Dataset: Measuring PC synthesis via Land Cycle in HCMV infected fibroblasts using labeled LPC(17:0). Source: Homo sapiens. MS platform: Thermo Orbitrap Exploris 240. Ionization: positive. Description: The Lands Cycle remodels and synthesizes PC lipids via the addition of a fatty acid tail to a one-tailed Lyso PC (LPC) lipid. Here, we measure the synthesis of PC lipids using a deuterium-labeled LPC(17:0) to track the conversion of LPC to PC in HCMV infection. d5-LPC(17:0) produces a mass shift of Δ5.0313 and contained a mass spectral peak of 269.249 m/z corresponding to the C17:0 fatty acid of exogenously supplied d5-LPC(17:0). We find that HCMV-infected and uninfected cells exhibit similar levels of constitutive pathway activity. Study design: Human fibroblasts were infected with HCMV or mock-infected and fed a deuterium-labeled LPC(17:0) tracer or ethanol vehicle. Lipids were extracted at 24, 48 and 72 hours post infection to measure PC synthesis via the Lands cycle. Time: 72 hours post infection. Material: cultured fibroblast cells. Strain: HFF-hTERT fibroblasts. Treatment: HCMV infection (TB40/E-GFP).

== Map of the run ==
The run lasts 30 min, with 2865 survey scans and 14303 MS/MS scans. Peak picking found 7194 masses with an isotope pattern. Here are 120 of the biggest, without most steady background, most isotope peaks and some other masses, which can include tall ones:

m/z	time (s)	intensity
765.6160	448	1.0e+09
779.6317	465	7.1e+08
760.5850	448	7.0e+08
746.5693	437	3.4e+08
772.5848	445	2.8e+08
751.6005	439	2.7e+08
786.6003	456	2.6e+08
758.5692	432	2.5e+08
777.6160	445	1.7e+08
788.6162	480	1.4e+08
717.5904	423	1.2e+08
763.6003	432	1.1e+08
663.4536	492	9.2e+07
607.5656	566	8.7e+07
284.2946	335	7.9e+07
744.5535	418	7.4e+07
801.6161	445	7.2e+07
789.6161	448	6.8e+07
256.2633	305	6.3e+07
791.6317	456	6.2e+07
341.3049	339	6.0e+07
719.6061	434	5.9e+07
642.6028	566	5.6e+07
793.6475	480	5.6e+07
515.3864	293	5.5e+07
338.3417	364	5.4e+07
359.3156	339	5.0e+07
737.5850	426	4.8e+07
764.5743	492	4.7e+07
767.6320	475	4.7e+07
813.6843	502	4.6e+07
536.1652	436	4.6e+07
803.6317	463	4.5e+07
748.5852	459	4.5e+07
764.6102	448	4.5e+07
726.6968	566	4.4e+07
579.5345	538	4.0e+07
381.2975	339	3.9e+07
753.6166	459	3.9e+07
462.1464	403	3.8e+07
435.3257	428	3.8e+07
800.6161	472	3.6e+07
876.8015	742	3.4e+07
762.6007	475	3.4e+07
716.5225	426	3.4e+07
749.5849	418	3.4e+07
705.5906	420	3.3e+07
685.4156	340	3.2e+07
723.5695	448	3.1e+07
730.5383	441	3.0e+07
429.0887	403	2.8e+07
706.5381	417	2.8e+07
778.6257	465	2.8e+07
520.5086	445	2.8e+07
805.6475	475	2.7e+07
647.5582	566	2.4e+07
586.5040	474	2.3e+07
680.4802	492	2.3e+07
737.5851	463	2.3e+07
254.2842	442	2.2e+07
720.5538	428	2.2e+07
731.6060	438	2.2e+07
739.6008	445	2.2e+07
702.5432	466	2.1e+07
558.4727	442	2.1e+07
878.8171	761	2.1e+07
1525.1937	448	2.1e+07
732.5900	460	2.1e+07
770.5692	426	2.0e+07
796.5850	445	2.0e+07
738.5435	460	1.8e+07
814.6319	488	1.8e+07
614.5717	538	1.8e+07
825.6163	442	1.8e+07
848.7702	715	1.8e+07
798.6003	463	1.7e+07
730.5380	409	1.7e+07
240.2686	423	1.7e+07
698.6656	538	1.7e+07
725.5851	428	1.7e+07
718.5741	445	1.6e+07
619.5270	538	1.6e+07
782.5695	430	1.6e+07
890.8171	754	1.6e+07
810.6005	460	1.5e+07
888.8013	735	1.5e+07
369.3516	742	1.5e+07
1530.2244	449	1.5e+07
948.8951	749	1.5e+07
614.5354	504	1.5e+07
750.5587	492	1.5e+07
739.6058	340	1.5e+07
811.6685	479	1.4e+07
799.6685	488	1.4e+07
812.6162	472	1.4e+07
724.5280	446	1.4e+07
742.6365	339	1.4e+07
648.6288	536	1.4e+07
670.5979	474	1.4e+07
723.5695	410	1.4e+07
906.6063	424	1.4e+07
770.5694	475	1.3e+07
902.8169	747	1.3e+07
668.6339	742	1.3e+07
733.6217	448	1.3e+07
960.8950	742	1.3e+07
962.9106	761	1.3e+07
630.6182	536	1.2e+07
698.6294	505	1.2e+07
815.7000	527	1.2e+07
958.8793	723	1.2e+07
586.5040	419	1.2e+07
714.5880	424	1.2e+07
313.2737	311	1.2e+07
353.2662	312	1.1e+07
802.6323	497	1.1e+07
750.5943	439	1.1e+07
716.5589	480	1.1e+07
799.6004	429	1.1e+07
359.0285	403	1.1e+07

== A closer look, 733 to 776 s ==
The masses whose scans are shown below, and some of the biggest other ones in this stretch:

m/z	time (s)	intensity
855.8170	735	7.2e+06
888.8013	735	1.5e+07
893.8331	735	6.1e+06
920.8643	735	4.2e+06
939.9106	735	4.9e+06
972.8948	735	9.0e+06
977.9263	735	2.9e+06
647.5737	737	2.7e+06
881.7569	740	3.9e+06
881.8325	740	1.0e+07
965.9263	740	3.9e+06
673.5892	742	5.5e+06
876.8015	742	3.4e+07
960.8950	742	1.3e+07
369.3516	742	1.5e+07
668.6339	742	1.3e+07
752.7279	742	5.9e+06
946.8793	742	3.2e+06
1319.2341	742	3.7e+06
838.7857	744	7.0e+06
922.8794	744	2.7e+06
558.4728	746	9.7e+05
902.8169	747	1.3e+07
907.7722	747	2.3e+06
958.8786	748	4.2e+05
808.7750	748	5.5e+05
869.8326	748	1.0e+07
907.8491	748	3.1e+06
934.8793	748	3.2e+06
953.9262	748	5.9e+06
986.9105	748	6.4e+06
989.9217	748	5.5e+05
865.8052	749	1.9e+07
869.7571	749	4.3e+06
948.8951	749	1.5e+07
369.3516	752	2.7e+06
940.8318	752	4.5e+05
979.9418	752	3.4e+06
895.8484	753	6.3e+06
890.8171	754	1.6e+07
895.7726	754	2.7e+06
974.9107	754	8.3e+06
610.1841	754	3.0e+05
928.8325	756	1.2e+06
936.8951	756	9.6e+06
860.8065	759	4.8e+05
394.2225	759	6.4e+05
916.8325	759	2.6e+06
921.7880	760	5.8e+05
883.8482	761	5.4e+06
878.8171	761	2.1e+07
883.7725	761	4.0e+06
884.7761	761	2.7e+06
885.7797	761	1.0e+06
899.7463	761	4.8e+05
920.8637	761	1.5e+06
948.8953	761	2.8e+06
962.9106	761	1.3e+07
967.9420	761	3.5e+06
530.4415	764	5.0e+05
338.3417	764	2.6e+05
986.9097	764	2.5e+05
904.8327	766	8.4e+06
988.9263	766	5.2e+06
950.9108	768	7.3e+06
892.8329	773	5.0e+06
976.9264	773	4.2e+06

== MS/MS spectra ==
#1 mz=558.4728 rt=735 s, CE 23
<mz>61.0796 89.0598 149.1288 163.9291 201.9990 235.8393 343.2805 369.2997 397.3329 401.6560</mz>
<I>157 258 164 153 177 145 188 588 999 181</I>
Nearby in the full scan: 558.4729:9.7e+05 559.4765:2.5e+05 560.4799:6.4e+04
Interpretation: The ion is C32H64NO6+. This scan alone may not settle the call.

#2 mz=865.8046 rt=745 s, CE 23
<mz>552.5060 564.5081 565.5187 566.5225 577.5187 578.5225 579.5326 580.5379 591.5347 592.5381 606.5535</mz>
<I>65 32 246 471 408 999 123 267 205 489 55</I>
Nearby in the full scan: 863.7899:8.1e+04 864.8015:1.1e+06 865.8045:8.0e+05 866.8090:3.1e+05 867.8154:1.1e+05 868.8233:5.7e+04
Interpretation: The ion is C54H106NO6+. What was isolated is the M+1 isotope of that ion.

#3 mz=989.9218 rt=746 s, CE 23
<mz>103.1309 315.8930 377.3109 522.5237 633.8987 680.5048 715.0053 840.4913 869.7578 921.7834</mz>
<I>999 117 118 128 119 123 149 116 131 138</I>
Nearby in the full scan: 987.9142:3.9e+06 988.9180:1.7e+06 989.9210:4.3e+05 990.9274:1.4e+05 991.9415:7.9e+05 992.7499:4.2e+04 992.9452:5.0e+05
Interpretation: Tentative composition C62H121N2O6+. Another ion of the same compound would help confirm this. Some main peaks are unassigned, so the spectrum may be mixed.

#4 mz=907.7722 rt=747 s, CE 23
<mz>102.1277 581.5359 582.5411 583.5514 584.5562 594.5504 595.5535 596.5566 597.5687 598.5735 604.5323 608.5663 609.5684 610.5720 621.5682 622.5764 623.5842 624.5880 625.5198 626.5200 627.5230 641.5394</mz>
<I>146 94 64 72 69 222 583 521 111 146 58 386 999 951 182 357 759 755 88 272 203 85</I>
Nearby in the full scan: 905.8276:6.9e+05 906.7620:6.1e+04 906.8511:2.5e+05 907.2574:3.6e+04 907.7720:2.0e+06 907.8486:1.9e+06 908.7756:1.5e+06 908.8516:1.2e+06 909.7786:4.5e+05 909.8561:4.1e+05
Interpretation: The ion is C57H104NaO6+. This scan alone may not settle the call. Some main peaks are unassigned, so the spectrum may be mixed.

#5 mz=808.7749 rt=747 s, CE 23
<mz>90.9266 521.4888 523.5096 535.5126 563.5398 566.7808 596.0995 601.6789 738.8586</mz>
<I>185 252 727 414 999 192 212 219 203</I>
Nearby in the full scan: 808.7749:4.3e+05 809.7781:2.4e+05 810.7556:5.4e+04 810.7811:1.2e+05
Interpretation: Tentative composition C51H102NO5+.
Annotated peaks: m/z 563.5398 C37H71O3+; m/z 523.5096 C34H67O3+

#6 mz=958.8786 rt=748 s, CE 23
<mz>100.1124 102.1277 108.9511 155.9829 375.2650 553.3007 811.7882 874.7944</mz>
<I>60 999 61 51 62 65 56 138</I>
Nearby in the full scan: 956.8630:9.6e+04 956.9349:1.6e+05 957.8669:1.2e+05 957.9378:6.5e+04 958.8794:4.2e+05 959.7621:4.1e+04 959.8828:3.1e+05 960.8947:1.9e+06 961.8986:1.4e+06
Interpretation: Tentative composition C61H116NO6+. (p = 0.73).
Annotated peaks: m/z 811.7882 C55H103O3+

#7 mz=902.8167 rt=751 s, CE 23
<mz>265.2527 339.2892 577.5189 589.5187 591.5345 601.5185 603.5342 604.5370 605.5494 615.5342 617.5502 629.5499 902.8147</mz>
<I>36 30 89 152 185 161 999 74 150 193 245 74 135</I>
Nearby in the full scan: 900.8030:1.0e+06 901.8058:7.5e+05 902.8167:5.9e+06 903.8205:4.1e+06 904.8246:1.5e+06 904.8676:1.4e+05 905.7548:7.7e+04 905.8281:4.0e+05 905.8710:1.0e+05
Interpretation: triacylglycerol; TG 54:3; C57H104O6; [M+NH4]+.
Annotated peaks: m/z 902.8147 C57H108NO6+ (precursor); m/z 629.5499 C41H73O4+; m/z 617.5502 C40H73O4+; m/z 615.5342 C40H71O4+; m/z 605.5494 C39H73O4+; m/z 603.5342 C39H71O4+; m/z 601.5185 C39H69O4+; m/z 591.5345 C38H71O4+; m/z 589.5187 C38H69O4+; m/z 577.5189 C37H69O4+

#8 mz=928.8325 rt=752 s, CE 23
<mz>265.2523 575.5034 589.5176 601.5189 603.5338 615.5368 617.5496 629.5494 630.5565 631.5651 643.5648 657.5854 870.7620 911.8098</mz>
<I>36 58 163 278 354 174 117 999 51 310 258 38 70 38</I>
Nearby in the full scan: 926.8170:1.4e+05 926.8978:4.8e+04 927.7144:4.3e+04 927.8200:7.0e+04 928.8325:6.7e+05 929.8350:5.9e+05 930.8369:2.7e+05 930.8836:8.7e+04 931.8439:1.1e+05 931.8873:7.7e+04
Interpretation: Ion C59H110NO6+, likely [M+NH4]+ of C59H106O6; structure open. (p = 0.91). Likely class: Glycerolipids.
Annotated peaks: m/z 643.5648 C42H75O4+; m/z 631.5651 C41H75O4+; m/z 629.5494 C41H73O4+; m/z 617.5496 C40H73O4+; m/z 603.5338 C39H71O4+; m/z 601.5189 C39H69O4+; m/z 589.5176 C38H69O4+; m/z 575.5034 C37H67O4+

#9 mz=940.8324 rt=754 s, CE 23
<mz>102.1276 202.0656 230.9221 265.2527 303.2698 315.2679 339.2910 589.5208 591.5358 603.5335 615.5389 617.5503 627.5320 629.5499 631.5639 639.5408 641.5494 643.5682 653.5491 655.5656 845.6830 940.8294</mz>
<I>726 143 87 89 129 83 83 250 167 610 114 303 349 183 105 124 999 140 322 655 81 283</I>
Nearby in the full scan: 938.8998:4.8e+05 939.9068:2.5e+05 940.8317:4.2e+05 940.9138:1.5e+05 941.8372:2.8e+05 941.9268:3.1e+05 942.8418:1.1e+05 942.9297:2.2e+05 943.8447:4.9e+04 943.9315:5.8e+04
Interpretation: The ion is C60H110NO6+. (p = 0.99). Likely class: Glycerolipids.
Annotated peaks: m/z 940.8294 C60H110NO6+ (precursor); m/z 655.5656 C43H75O4+; m/z 653.5491 C43H73O4+; m/z 641.5494 C42H73O4+; m/z 631.5639 C41H75O4+; m/z 629.5499 C41H73O4+; m/z 617.5503 C40H73O4+; m/z 603.5335 C39H71O4+; m/z 591.5358 C38H71O4+; m/z 315.2679 C22H35O+; m/z 265.2527 C18H33O+; m/z 202.0656 C15H8N+

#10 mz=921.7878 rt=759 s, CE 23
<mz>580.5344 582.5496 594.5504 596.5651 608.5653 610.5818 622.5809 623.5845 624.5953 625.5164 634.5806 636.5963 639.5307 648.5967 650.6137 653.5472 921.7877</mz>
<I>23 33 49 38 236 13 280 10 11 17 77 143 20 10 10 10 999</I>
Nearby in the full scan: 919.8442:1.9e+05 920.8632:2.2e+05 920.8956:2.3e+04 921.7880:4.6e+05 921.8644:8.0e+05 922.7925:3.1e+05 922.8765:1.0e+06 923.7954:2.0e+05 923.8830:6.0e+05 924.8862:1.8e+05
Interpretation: The ion is C58H106NaO6+. Another ion of the same compound would help confirm this. The spectrum may be mixed.

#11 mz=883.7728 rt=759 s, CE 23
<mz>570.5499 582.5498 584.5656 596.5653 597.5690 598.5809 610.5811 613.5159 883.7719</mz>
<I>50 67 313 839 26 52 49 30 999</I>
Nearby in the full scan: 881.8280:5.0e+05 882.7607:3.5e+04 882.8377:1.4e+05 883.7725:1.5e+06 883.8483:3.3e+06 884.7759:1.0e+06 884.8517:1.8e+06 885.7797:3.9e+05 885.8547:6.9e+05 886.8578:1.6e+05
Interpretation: Tentative composition C55H104NaO6+. Some main peaks are unassigned, so the spectrum may be mixed. The spectrum may be mixed.

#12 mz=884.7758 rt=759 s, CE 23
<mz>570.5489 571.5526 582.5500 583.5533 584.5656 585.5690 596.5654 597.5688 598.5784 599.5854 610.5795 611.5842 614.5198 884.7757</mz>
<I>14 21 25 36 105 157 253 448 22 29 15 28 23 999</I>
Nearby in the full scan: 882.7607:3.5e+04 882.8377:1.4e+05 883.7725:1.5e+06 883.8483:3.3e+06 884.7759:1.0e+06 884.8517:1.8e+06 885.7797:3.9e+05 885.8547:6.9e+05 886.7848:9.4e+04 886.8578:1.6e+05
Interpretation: The ion is C55H104NaO6+. What was isolated is the M+1 isotope of that ion. The spectrum may be mixed.

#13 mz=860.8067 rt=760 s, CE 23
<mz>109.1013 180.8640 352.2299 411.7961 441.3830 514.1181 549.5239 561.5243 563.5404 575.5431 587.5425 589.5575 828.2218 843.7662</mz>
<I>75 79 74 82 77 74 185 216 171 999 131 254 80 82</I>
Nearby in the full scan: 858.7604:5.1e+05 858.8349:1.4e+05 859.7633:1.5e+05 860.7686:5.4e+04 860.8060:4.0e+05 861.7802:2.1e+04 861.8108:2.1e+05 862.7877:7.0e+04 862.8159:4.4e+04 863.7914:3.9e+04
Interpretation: Tentative composition C55H106NO5+.

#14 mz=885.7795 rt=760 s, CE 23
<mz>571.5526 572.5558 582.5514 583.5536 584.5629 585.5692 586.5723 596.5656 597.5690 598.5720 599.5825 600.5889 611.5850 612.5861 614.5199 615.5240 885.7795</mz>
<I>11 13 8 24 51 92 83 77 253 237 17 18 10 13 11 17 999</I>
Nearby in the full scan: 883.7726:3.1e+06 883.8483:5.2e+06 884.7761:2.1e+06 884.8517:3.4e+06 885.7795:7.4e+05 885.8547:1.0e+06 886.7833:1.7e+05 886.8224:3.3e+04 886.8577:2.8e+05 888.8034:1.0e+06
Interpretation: Tentative composition C55H104NaO6+. What was isolated is the M+2 isotope of that ion. The spectrum may be mixed.

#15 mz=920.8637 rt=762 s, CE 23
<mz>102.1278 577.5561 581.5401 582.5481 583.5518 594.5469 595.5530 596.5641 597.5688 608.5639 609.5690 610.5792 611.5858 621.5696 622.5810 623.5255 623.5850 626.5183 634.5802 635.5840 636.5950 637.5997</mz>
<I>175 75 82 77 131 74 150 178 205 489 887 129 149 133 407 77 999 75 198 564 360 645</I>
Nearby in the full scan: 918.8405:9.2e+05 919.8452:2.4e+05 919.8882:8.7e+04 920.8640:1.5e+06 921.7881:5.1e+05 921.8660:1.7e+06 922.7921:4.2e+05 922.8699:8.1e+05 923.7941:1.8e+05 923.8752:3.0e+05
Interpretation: Tentative composition C58H114NO6+. This scan alone may not settle the call. (p = 0.76).
Annotated peaks: m/z 623.5255 C38H71O6+; m/z 594.5469 C37H72NO4+; m/z 577.5561 C38H73O3+

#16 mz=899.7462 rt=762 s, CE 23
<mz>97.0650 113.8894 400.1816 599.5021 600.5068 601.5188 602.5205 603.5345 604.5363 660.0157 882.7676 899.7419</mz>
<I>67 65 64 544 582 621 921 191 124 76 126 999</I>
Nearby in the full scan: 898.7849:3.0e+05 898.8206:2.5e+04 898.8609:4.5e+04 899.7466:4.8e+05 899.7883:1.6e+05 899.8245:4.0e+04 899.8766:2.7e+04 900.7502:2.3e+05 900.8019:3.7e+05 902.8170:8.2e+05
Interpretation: Appears at about the same time as scan 11, and the two masses fit one molecule, C55H104O6, as [M+Na]+ there and [M+K]+ here. That would make the ion C55H104KO6+.

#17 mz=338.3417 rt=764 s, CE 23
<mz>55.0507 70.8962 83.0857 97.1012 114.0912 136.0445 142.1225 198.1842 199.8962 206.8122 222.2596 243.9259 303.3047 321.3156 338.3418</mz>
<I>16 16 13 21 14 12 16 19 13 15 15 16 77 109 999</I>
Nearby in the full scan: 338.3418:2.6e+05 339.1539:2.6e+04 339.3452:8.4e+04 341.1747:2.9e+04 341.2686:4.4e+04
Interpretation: Ion C22H44NO+, likely [M+H]+ of C22H43NO; structure open. (p = 0.87).
Annotated peaks: m/z 338.3418 C22H44NO+ (precursor); m/z 321.3156 C22H41O+ (loss of NH3); m/z 303.3047 C22H39+ (loss of H2O + NH3); m/z 198.1842 C12H24NO+; m/z 142.1225 C8H16NO+; m/z 114.0912 C6H12NO+; m/z 97.1012 C7H13+; m/z 83.0857 C6H11+

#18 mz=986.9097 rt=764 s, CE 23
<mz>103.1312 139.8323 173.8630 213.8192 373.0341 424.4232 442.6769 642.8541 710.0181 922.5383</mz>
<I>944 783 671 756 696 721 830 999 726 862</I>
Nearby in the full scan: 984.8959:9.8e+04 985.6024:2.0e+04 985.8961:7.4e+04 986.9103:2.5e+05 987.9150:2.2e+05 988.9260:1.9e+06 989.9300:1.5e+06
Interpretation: Tentative composition C63H120NO6+. This scan alone may not settle the call. Some main peaks are unassigned, so the spectrum may be mixed.

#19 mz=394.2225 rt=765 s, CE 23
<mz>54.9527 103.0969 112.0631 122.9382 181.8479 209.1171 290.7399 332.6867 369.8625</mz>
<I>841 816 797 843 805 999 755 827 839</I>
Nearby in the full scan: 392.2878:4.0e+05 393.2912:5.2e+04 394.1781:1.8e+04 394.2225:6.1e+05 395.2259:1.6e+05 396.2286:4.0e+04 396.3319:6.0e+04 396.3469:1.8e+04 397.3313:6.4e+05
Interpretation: Tentative composition C21H32NO6+. This scan alone may not settle the call.

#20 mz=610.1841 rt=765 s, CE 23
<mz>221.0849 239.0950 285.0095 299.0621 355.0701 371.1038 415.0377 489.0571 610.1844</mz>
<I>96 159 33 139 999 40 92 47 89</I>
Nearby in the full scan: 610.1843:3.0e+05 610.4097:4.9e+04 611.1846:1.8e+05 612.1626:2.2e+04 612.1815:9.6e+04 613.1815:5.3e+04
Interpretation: Likely siloxane background ion. (p = 0.95)

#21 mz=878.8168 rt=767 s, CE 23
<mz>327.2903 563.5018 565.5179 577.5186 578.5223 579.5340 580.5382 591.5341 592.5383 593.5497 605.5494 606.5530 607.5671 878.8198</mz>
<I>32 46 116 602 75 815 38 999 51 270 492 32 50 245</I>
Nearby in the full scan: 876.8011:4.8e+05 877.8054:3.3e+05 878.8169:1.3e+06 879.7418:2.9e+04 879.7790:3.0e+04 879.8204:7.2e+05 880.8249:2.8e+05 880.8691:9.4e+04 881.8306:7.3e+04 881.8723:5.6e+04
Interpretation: Elutes with scan 11, and the two masses fit one molecule, C55H104O6, as [M+Na]+ there and [M+NH4]+ here. [M+NH4]+ of TG 52:1, C55H104O6 (rule-based lipid annotation).
Annotated peaks: m/z 878.8198 C55H108NO6+ (precursor); m/z 607.5671 C39H75O4+; m/z 605.5494 C39H73O4+; m/z 593.5497 C38H73O4+; m/z 591.5341 C38H71O4+; m/z 579.5340 C37H71O4+; m/z 577.5186 C37H69O4+; m/z 565.5179 C36H69O4+; m/z 563.5018 C36H67O4+

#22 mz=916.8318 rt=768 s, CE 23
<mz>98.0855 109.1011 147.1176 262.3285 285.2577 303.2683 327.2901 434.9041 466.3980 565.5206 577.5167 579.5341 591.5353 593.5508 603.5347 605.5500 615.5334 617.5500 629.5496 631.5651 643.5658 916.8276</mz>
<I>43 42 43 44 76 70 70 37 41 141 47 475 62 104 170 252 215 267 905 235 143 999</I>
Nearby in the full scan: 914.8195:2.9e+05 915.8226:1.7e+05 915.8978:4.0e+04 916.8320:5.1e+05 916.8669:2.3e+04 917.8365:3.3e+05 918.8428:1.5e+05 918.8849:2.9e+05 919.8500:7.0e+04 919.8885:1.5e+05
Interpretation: triacylglycerol; TG 55:3; C58H106O6; [M+NH4]+.
Annotated peaks: m/z 916.8276 C58H110NO6+ (precursor); m/z 643.5658 C42H75O4+; m/z 631.5651 C41H75O4+; m/z 629.5496 C41H73O4+; m/z 617.5500 C40H73O4+; m/z 615.5334 C40H71O4+; m/z 605.5500 C39H73O4+; m/z 603.5347 C39H71O4+; m/z 593.5508 C38H73O4+; m/z 591.5353 C38H71O4+; m/z 579.5341 C37H71O4+; m/z 327.2901 C20H39O3+; m/z 303.2683 C21H35O+; m/z 285.2577 C21H33+; m/z 147.1176 C11H15+; m/z 109.1011 C8H13+

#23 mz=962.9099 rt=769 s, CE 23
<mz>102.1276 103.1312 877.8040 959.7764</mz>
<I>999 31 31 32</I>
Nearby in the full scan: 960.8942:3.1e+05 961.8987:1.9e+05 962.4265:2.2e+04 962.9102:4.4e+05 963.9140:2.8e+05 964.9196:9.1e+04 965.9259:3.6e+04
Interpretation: Tentative composition C61H120NO6+. (p = 0.56)

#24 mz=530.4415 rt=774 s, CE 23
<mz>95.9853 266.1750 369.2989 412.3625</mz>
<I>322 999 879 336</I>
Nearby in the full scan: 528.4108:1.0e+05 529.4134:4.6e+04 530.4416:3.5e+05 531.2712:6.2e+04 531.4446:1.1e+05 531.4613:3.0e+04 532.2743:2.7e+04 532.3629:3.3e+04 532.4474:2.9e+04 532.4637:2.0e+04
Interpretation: Tentative composition C30H60NO6+. (p = 0.79).
Annotated peaks: m/z 369.2989 C22H41O4+; m/z 266.1750 C15H24NO3+

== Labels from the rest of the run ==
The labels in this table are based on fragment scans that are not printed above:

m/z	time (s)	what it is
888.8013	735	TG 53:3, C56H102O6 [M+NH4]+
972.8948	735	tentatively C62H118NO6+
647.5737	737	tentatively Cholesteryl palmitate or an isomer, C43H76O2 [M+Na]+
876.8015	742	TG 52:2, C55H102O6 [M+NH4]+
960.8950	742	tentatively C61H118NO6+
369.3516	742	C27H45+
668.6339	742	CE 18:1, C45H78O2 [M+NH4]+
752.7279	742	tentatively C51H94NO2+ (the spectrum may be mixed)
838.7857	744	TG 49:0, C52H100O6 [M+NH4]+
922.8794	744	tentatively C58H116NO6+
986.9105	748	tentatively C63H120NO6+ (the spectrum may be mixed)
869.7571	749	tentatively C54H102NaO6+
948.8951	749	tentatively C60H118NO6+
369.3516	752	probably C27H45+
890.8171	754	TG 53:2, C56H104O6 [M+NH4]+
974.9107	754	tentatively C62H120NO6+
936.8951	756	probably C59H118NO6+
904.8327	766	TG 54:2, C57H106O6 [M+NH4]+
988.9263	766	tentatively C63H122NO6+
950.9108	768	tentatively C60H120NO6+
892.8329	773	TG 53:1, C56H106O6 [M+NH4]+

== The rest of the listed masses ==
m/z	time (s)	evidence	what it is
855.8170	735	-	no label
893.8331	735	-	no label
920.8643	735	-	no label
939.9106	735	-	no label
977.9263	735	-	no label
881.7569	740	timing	probably [M+Na]+ of the molecule that gives 876.8015 (TG 52:2)
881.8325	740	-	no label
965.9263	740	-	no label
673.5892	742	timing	probably [M+Na]+ of the molecule that gives 668.6339 (CE 18:1)
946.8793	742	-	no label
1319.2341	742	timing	probably [2M+NH4]+ of the molecule that gives 668.6339 (CE 18:1)
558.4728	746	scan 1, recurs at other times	probably C32H64NO6+ (perhaps background, or a peak's tail)
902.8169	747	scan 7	TG 54:3, C57H104O6 [M+NH4]+
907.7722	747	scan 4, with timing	probably [M+Na]+ of the molecule that gives 902.8169 (TG 54:3)
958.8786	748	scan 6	tentatively C61H116NO6+
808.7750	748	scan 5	tentatively C51H102NO5+
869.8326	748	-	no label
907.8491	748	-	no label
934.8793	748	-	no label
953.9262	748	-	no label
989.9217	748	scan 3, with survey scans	probably an isotope peak of 986.9105, and not the ion that its scan alone suggests
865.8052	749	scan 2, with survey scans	probably an isotope peak of 864.8015
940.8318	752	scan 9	C60H110NO6+
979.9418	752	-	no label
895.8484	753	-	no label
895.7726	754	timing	probably [M+Na]+ of the molecule that gives 890.8171 (TG 53:2)
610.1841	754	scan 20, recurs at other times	probably a siloxane background ion (perhaps background, or a peak's tail)
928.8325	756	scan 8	probably C59H106O6 [M+NH4]+
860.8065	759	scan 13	tentatively C55H106NO5+
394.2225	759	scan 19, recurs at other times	tentatively C21H32NO6+ (perhaps background, or a peak's tail)
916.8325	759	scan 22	TG 55:3, C58H106O6 [M+NH4]+
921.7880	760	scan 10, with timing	probably [M+Na]+ of the molecule that gives 916.8325 (TG 55:3)
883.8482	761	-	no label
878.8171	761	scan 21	TG 52:1, C55H104O6 [M+NH4]+
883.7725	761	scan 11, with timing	probably [M+Na]+ of the molecule that gives 878.8171 (TG 52:1)
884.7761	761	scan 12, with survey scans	probably an isotope peak of 883.7725
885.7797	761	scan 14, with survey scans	probably an isotope peak of 883.7725
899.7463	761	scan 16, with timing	probably [M+K]+ of the molecule that gives 878.8171 (TG 52:1)
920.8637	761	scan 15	tentatively C58H114NO6+
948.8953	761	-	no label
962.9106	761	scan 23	tentatively C61H120NO6+
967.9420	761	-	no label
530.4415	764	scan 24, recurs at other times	tentatively C30H60NO6+ (perhaps background, or a peak's tail)
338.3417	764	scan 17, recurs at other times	probably C22H43NO [M+H]+ (perhaps background, or a peak's tail)
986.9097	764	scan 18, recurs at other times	tentatively C63H120NO6+ (the spectrum may be mixed) (perhaps background, or a peak's tail)
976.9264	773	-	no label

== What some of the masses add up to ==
- At 742 s, 2 masses probably come from one molecule, TG 52:2 (C55H102O6): 876.8015 [M+NH4]+ and 881.7569 [M+Na]+.
- At 742 s, 3 masses probably come from one molecule, CE 18:1 (C45H78O2): 668.6339 [M+NH4]+, 673.5892 [M+Na]+ and 1319.2341 [2M+NH4]+.
- At 747 s, 2 masses probably come from one molecule, TG 54:3 (C57H104O6): 902.8169 [M+NH4]+ and 907.7722 [M+Na]+.
- At 754 s, 2 masses probably come from one molecule, TG 53:2 (C56H104O6): 890.8171 [M+NH4]+ and 895.7726 [M+Na]+.
- At 759 s, 2 masses probably come from one molecule, TG 55:3 (C58H106O6): 916.8325 [M+NH4]+ and 921.7880 [M+Na]+.
- At 761 s, 3 masses probably come from one molecule, TG 52:1 (C55H104O6): 878.8171 [M+NH4]+, 883.7725 [M+Na]+ and 899.7463 [M+K]+.